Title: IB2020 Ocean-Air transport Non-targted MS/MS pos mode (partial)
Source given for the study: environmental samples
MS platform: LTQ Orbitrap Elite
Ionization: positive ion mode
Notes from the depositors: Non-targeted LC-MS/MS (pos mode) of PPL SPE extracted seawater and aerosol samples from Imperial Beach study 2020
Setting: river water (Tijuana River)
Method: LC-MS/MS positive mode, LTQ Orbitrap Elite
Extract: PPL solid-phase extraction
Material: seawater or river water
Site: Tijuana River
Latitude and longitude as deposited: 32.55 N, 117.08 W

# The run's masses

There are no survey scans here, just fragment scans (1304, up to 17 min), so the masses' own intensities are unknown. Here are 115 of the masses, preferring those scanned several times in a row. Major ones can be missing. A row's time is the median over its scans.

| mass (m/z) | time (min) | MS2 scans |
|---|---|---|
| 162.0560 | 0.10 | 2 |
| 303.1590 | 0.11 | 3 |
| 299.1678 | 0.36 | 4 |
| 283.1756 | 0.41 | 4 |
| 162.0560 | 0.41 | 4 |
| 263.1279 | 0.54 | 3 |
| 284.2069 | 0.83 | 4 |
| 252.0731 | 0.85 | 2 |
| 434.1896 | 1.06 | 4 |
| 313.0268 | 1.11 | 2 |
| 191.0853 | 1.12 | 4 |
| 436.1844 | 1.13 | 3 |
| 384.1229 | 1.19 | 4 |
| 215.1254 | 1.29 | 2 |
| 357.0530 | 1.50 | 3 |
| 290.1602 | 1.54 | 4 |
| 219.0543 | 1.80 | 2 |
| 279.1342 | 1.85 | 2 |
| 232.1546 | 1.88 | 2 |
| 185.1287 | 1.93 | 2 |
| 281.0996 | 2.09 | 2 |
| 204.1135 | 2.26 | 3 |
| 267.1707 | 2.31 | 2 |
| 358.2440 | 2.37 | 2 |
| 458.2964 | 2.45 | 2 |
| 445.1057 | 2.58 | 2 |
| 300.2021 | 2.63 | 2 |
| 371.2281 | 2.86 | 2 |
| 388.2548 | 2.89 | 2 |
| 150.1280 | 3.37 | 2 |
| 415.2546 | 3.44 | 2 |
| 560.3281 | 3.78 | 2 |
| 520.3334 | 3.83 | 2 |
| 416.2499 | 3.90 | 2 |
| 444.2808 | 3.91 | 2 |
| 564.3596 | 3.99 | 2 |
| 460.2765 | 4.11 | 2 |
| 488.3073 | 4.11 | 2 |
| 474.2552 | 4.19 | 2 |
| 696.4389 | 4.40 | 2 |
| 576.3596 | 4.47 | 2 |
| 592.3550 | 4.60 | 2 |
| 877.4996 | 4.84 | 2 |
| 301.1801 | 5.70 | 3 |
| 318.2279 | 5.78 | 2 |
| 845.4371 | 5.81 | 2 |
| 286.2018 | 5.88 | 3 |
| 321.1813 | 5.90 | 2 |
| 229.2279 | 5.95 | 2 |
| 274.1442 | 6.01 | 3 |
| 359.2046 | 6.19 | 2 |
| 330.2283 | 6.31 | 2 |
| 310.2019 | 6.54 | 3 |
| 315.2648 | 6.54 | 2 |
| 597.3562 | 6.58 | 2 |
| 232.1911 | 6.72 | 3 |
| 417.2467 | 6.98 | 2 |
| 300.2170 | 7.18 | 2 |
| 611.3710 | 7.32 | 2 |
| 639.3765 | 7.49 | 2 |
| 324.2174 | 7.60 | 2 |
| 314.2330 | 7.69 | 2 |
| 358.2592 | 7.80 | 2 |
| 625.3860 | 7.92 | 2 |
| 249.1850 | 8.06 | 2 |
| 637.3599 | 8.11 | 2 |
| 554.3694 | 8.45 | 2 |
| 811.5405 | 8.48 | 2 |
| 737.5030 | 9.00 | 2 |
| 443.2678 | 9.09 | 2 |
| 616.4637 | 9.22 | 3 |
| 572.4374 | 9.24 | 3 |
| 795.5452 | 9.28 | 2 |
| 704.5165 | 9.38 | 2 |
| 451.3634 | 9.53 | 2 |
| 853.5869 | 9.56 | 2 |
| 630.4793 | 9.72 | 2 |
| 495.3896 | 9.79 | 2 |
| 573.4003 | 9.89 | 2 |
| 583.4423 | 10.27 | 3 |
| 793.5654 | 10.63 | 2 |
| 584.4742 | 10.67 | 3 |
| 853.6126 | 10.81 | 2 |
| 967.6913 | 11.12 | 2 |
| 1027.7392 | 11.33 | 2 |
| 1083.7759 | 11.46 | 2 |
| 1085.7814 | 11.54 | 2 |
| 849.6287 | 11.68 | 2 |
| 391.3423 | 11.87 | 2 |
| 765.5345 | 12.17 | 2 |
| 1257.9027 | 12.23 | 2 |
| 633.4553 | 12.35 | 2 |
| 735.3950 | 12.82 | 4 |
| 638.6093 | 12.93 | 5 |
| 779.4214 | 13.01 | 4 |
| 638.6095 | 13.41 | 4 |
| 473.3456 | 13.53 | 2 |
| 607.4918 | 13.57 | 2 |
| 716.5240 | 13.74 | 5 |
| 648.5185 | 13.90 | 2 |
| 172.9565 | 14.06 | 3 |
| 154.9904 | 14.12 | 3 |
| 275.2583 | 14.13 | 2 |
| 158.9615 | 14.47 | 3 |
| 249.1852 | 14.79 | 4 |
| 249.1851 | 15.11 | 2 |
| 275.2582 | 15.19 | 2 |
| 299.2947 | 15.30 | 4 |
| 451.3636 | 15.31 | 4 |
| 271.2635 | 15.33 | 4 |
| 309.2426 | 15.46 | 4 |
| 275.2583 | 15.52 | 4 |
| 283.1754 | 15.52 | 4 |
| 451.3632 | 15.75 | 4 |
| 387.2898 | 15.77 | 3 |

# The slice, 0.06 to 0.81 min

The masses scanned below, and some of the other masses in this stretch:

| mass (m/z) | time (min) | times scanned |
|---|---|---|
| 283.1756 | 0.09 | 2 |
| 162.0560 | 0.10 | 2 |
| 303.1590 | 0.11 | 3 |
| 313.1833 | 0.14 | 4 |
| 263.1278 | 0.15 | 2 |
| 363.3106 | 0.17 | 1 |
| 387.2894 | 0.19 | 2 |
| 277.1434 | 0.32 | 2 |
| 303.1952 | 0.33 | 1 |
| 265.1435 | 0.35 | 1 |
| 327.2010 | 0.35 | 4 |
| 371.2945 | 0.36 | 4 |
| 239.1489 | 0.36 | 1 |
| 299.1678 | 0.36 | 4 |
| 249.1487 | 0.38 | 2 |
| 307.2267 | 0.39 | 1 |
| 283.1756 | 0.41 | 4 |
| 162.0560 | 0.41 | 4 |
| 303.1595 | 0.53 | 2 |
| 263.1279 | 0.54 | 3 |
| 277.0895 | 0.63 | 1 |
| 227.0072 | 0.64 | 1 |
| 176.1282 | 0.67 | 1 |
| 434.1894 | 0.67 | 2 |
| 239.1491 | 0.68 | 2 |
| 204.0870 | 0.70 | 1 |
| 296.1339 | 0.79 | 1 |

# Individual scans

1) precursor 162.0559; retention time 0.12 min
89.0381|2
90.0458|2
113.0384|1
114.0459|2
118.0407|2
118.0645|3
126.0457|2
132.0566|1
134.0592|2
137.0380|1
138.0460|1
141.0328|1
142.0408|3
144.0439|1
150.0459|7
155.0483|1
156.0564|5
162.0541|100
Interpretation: Ion formula C9H8NO2+; adduct and structure open.

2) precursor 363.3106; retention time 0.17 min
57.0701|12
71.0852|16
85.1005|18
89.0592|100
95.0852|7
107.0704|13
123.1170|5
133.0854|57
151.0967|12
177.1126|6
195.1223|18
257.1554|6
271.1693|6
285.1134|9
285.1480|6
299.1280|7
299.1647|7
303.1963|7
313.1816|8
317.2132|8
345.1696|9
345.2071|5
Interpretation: Likely 3,6,9,12-Tetraoxatetracosan-1-ol, CCCCCCCCCCCCOCCOCCOCCOCCO or a close isomer (C20H42O5, [M+H]+). (p = 0.89). Likely class: Organooxygen compounds.
Candidates for C20H42O5 [M+H]+, with the chance of each:
  3,6,9,12-Tetraoxatetracosan-1-ol, CCCCCCCCCCCCOCCOCCOCCOCCO 0.31
  2-[2-[2-[2-(3-methylundecoxy)ethoxy]ethoxy]ethoxy]ethanol, CCCCCCCCC(C)CCOCCOCCOCCOCCO 0.04
  not listed 0.65
Fragment ions:
  195.1223 C8H19O5+ (C12H24 lost)
  151.0967 C6H15O4+
  123.1170 C9H15+
  107.0704 C4H11O3+
  95.0852 C7H11+
  85.1005 C6H13+
  71.0852 C5H11+
  57.0701 C4H9+

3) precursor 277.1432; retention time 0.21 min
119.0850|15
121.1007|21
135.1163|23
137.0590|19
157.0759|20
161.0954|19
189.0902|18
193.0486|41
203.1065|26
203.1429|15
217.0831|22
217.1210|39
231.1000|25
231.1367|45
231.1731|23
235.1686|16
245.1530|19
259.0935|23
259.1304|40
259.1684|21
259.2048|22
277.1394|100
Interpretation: Losses from the precursor: H2O to 259.1304, CH2O2 to 231.1367, C2H6O to 231.1000, C2H4O2 to 217.1210. Small ions: 135.1163 C10H15+, 121.1007 C9H13+, 119.0850 C9H11+.

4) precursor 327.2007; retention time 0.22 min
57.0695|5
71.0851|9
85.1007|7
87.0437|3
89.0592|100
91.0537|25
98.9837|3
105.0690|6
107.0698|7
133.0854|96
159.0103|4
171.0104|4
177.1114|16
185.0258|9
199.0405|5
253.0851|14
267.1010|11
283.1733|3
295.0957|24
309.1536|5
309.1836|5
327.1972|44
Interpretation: Likely heptaethylene glycol, OCCOCCOCCOCCOCCOCCOCCO or a close isomer (C14H30O8, [M+H]+). (p = 0.82).
Candidates for C14H30O8 [M+H]+, with the chance of each:
  heptaethylene glycol, OCCOCCOCCOCCOCCOCCOCCO 0.44
  not listed 0.56
Fragment ions:
  327.1972 C14H31O8+ precursor
  177.1114 C8H17O4+ (C6H14O4 lost)
  133.0854 C6H13O3+ (C8H18O5 lost)
  107.0698 C4H11O3+
  105.0690 C8H9+
  91.0537 C7H7+
  89.0592 C4H9O2+
  85.1007 C6H13+
  71.0851 C5H11+
  57.0695 C4H9+

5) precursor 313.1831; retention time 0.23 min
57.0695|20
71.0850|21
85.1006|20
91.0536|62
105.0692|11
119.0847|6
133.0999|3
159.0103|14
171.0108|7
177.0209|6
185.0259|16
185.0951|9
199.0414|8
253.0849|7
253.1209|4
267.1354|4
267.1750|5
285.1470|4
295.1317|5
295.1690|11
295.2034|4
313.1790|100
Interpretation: Tentative formulas, best first: C17H29O3S+, score 0.88. If C17H29O3S+: assigned product ions: 199.0414 C9H11O3S+, 185.0259 C8H9O3S+, 171.0108 C7H7O3S+, 159.0103 C6H7O3S+, 133.0999 C10H13+, 119.0847 C9H11+, 105.0692 C8H9+, 91.0536 C7H7+, 85.1006 C6H13+, 71.0850 C5H11+, 57.0695 C4H9+.

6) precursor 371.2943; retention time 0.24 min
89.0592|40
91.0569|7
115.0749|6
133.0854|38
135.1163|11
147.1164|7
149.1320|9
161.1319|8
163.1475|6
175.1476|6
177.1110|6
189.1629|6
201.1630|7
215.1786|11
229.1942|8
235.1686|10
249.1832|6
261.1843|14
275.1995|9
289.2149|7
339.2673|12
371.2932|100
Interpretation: Likely Methyl Deoxycholate, COC(=O)CCC(C)C1CCC2C3CCC4CC(O)CCC4(C)C3CC(O)C12C or a close isomer (C25H42O4, [M+H-2H2O]+). (p = 0.73). Likely class: Steroids and steroid derivatives.
Candidates for C25H42O4 [M+H-2H2O]+, with the chance of each:
  Methyl Deoxycholate, COC(=O)CCC(C)C1CCC2C3CCC4CC(O)CCC4(C)C3CC(O)C12C 0.12
  COC(=O)CCC(C)C1CCC2C3C(O)CC4CC(O)CCC4(C)C3CCC12C 0.04
  not listed 0.84
Fragment ions:
  371.2932 C25H39O2+ precursor
  339.2673 C24H35O+ (CH4O lost)
  289.2149 C19H29O2+ (C6H10 lost)
  275.1995 C18H27O2+ (C7H12 lost)
  261.1843 C17H25O2+ (C8H14 lost)
  249.1832 C16H25O2+ (C9H14 lost)
  235.1686 C15H23O2+ (C10H16 lost)
  229.1942 C17H25+ (C8H14O2 lost)
  215.1786 C16H23+ (C9H16O2 lost)
  201.1630 C15H21+ (C10H18O2 lost)
  189.1629 C14H21+ (C11H18O2 lost)
  175.1476 C13H19+ (C12H20O2 lost)
  163.1475 C12H19+
  161.1319 C12H17+
  149.1320 C11H17+
  147.1164 C11H15+
  135.1163 C10H15+
  115.0749 C6H11O2+

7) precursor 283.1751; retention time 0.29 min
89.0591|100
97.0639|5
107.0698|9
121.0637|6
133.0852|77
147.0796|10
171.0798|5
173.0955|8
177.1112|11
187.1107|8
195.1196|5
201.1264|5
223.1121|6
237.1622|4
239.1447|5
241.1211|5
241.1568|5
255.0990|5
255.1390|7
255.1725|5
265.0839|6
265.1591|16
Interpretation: Tentative formulas, best first: C12H27O7+, score 0.61. If right, neutral C12H26O7, [M+H]+. If C12H27O7+: assigned product ions: 177.1112 C8H17O4+, 147.0796 C10H11O+, 133.0852 C6H13O3+, 121.0637 C8H9O+, 107.0698 C4H11O3+, 97.0639 C6H9O+, 89.0591 C4H9O2+. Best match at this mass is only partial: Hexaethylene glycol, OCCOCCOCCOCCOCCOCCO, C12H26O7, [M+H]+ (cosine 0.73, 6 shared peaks).

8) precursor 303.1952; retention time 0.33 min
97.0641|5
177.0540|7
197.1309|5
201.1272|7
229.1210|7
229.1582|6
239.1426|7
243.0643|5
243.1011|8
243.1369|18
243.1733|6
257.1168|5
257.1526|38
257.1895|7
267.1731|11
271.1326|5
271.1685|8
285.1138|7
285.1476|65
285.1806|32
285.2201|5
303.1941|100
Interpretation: Ion formula C19H27O3+; adduct and structure open.

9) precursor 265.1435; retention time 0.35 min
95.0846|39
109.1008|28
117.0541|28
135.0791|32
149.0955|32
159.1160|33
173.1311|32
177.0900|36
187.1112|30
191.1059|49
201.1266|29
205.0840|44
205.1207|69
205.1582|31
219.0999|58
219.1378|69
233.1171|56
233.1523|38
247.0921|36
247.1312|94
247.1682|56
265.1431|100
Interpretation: Ion C15H21O4+, likely [M+H]+ of C15H20O4; structure open. (p = 0.80).
Fragment ions:
  265.1431 C15H21O4+ precursor
  247.1312 C15H19O3+ (H2O lost)
  233.1171 C14H17O3+ (CH4O lost)
  219.1378 C14H19O2+ (CH2O2 lost)
  219.0999 C13H15O3+ (C2H6O lost)
  205.1207 C13H17O2+ (C2H4O2 lost)
  201.1266 C14H17O+ (CH2O2 + H2O lost)
  191.1059 C12H15O2+ (C3H6O2 lost)
  187.1112 C13H15O+ (C2H6O3 lost)
  177.0900 C11H13O2+ (C4H8O2 lost)
  173.1311 C13H17+ (C2H4O4 lost)
  159.1160 C12H15+ (C3H6O4 lost)
  149.0955 C10H13O+ (C5H8O3 lost)
  135.0791 C9H11O+ (C6H10O3 lost)
  117.0541 C5H9O3+ (C10H12O lost)
  109.1008 C8H13+ (C7H8O4 lost)
  95.0846 C7H11+ (C8H10O4 lost)

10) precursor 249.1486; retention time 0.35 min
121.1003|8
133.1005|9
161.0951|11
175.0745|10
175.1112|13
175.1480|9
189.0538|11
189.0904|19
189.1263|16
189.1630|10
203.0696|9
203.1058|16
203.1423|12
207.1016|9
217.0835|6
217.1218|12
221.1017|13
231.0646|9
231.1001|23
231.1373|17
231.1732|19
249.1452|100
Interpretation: Losses from the precursor: H2O to 231.1373, CH4O to 217.1218, C2H6O to 203.1058, C2H4O2 to 189.1263. Small ions: 161.0951 C11H13O+, 133.1005 C10H13+, 121.1003 C9H13+.

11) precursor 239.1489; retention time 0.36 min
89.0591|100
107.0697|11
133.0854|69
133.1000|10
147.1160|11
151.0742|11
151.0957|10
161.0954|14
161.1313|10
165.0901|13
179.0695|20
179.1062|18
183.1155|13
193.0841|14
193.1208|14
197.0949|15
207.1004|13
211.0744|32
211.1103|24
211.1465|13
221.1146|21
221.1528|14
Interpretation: Small ions: 151.0957 C6H15O4+, 133.0854 C6H13O3+, 107.0697 C4H11O3+, 89.0591 C4H9O2+. Commonly read as 133.0854 (polyethylene glycol unit), 89.0591 (polyethylene glycol unit), though other structures fit.

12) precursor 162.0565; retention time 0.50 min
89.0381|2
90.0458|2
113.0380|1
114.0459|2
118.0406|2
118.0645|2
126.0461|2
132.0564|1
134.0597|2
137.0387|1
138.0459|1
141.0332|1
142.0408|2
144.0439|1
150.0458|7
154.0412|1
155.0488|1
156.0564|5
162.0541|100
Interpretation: Losses from the precursor: CO to 134.0597. Small ions: 89.0381 C7H5+.

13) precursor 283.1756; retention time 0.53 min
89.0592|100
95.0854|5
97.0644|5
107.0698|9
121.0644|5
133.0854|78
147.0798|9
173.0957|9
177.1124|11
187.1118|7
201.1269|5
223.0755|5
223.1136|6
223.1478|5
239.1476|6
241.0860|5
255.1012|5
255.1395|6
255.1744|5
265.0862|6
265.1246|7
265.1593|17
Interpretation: Tentative formulas, best first: C12H27O7+, score 0.54. If right, neutral C12H26O7, [M+H]+. If C12H27O7+: fragments: 239.1476 C10H23O6+, 177.1124 C8H17O4+, 147.0798 C10H11O+, 133.0854 C6H13O3+, 121.0644 C8H9O+, 107.0698 C4H11O3+, 97.0644 C6H9O+, 95.0854 C7H11+, 89.0592 C4H9O2+. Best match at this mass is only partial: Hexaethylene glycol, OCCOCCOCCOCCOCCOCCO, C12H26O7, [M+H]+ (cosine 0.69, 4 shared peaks).

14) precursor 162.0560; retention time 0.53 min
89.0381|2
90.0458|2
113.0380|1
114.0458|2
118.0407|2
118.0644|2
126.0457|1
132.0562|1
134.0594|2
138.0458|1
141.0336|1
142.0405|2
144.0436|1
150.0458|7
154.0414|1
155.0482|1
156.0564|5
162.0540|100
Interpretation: Losses from the precursor: H2O to 144.0436, CO to 134.0594, CO2 to 118.0644. Small ions: 118.0644 C8H8N+, 113.0380 C9H5+, 89.0381 C7H5+.

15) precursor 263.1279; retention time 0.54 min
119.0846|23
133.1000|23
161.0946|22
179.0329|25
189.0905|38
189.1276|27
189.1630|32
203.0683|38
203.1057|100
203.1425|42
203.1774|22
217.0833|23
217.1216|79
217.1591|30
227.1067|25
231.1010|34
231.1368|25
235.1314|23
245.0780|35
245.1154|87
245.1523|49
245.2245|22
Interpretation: Losses from the precursor: H2O to 245.1154, CH4O to 231.1010, CH2O2 to 217.1216, C2H4O2 to 203.1057. Tentative formulas, best first: C15H19O4+, score 0.91. If C15H19O4+: fragment formulas: 245.1154 C15H17O3+, 235.1314 C14H19O3+, 231.1010 C14H15O3+, 227.1067 C15H15O2+, 217.1216 C14H17O2+, 203.1057 C13H15O2+, 189.1276 C13H17O+, 189.0905 C12H13O2+, 179.0329 C9H7O4+, 161.0946 C11H13O+, 133.1000 C10H13+, 119.0846 C9H11+. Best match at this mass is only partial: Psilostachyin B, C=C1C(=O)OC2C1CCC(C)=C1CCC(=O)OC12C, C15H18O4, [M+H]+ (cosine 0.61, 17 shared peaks).

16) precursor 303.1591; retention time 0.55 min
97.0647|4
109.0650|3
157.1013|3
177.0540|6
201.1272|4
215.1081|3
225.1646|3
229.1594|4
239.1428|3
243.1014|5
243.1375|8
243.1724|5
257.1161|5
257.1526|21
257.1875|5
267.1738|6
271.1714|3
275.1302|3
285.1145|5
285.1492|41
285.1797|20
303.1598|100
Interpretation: Losses from the precursor: CH2O2 to 257.1526, C2H6O to 257.1161, C2H4O2 to 243.1375. Small ions: 97.0647 C6H9O+.

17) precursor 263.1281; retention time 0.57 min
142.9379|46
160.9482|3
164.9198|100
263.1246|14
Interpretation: Best ion formula, uncertain: C15H19O4+. Much of the strong signal is not assigned to this ion.

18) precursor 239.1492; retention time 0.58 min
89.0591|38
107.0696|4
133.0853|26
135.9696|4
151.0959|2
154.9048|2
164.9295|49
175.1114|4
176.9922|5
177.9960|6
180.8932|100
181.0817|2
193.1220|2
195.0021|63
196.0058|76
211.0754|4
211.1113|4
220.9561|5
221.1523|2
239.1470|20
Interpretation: Best ion formula, uncertain: C10H23O6+. This scan alone may not settle the call. Much of the strong signal is not assigned to this ion.

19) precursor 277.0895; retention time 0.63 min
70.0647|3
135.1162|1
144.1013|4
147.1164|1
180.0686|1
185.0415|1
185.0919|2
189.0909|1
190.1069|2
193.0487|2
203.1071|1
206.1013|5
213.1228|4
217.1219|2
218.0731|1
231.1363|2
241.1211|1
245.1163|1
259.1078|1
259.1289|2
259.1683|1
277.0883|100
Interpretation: Small ions: 147.1164 C11H15+, 135.1162 C10H15+, 70.0647 C4H8N+. Commonly read as 70.0647 (proline immonium), though other structures fit.

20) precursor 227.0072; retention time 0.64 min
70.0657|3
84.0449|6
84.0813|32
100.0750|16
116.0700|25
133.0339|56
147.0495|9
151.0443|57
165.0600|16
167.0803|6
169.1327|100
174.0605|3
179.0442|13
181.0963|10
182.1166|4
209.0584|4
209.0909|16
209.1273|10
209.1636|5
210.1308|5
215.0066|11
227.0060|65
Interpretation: Unassigned.

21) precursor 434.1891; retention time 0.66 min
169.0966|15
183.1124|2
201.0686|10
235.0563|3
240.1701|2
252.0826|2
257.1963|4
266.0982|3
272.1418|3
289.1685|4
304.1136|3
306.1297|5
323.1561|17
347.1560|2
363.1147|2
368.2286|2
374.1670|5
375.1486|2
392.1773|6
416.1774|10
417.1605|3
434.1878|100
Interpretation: Losses from the precursor: NH3 to 417.1605, H2O to 416.1774, C2H2O to 392.1773, C2H4O2 to 374.1670. Small ions: 169.0966 C8H13N2O2+. Tentative formulas, best first: C25H28N3O2S+, score 0.25.

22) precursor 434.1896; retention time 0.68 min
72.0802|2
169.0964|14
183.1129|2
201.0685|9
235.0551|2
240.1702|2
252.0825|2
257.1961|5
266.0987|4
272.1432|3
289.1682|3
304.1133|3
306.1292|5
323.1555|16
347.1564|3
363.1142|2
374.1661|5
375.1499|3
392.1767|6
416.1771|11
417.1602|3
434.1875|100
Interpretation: Losses from the precursor: NH3 to 417.1602, H2O to 416.1771, C2H2O to 392.1767, C2H4O2 to 374.1661. Small ions: 169.0964 C8H13N2O2+, 72.0802 C4H10N+. Tentative formulas, best first: C17H32N5O4S2+, score 0.20.

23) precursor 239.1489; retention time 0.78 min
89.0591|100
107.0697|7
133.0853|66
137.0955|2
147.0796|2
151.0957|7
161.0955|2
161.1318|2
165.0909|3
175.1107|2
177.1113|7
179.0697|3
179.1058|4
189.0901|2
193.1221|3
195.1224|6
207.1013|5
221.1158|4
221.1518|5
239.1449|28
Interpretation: Likely pentaethylene glycol, OCCOCCOCCOCCOCCO or a close isomer (C10H22O6, [M+H]+). (p = 0.79). Likely class: Organooxygen compounds.
Candidates for C10H22O6 [M+H]+, with the chance of each:
  pentaethylene glycol, OCCOCCOCCOCCOCCO 0.49
  not listed 0.51
Fragment ions:
  195.1224 C8H19O5+ (C2H4O lost)
  177.1113 C8H17O4+ (C2H6O2 lost)
  151.0957 C6H15O4+ (C4H8O2 lost)
  133.0853 C6H13O3+ (C4H10O3 lost)
  107.0697 C4H11O3+ (C6H12O3 lost)
  89.0591 C4H9O2+ (C6H14O4 lost)

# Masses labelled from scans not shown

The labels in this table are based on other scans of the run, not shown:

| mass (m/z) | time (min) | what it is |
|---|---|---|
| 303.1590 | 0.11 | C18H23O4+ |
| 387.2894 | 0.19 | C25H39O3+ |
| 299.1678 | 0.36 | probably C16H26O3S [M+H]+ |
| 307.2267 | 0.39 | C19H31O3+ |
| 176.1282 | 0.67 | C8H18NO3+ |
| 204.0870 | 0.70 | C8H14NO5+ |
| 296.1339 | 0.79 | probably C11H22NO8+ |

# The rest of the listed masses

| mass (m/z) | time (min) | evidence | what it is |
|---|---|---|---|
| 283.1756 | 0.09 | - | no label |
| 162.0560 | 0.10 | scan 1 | probably C9H8NO2+ |
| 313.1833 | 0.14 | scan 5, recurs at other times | no label (perhaps background, or a peak's tail) |
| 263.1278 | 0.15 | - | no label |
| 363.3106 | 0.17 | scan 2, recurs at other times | likely 3,6,9,12-Tetraoxatetracosan-1-ol or an isomer, C20H42O5 [M+H]+, usually a lab contaminant (perhaps background, or a peak's tail) |
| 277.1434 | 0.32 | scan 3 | no label |
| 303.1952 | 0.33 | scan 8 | probably C19H27O3+ |
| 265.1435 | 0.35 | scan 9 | probably C15H20O4 [M+H]+ |
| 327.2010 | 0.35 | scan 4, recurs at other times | likely heptaethylene glycol or an isomer, C14H30O8 [M+H]+, usually a lab contaminant (perhaps background, or a peak's tail) |
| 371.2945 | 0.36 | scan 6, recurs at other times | likely Methyl Deoxycholate or an isomer, C25H42O4 [M+H-2H2O]+ (perhaps background, or a peak's tail) |
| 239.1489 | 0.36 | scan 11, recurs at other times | no label (perhaps background, or a peak's tail) |
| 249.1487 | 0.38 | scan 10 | no label |
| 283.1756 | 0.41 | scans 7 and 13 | no label |
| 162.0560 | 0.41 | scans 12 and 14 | no label |
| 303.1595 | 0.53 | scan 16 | no label |
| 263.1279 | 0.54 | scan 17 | tentatively C15H19O4+ (the spectrum may be mixed) |
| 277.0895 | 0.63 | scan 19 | no label |
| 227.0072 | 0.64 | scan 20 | no label |
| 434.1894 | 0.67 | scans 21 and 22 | no label |
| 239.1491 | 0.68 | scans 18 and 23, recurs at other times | likely pentaethylene glycol or an isomer, C10H22O6 [M+H]+, usually a lab contaminant (perhaps background, or a peak's tail) |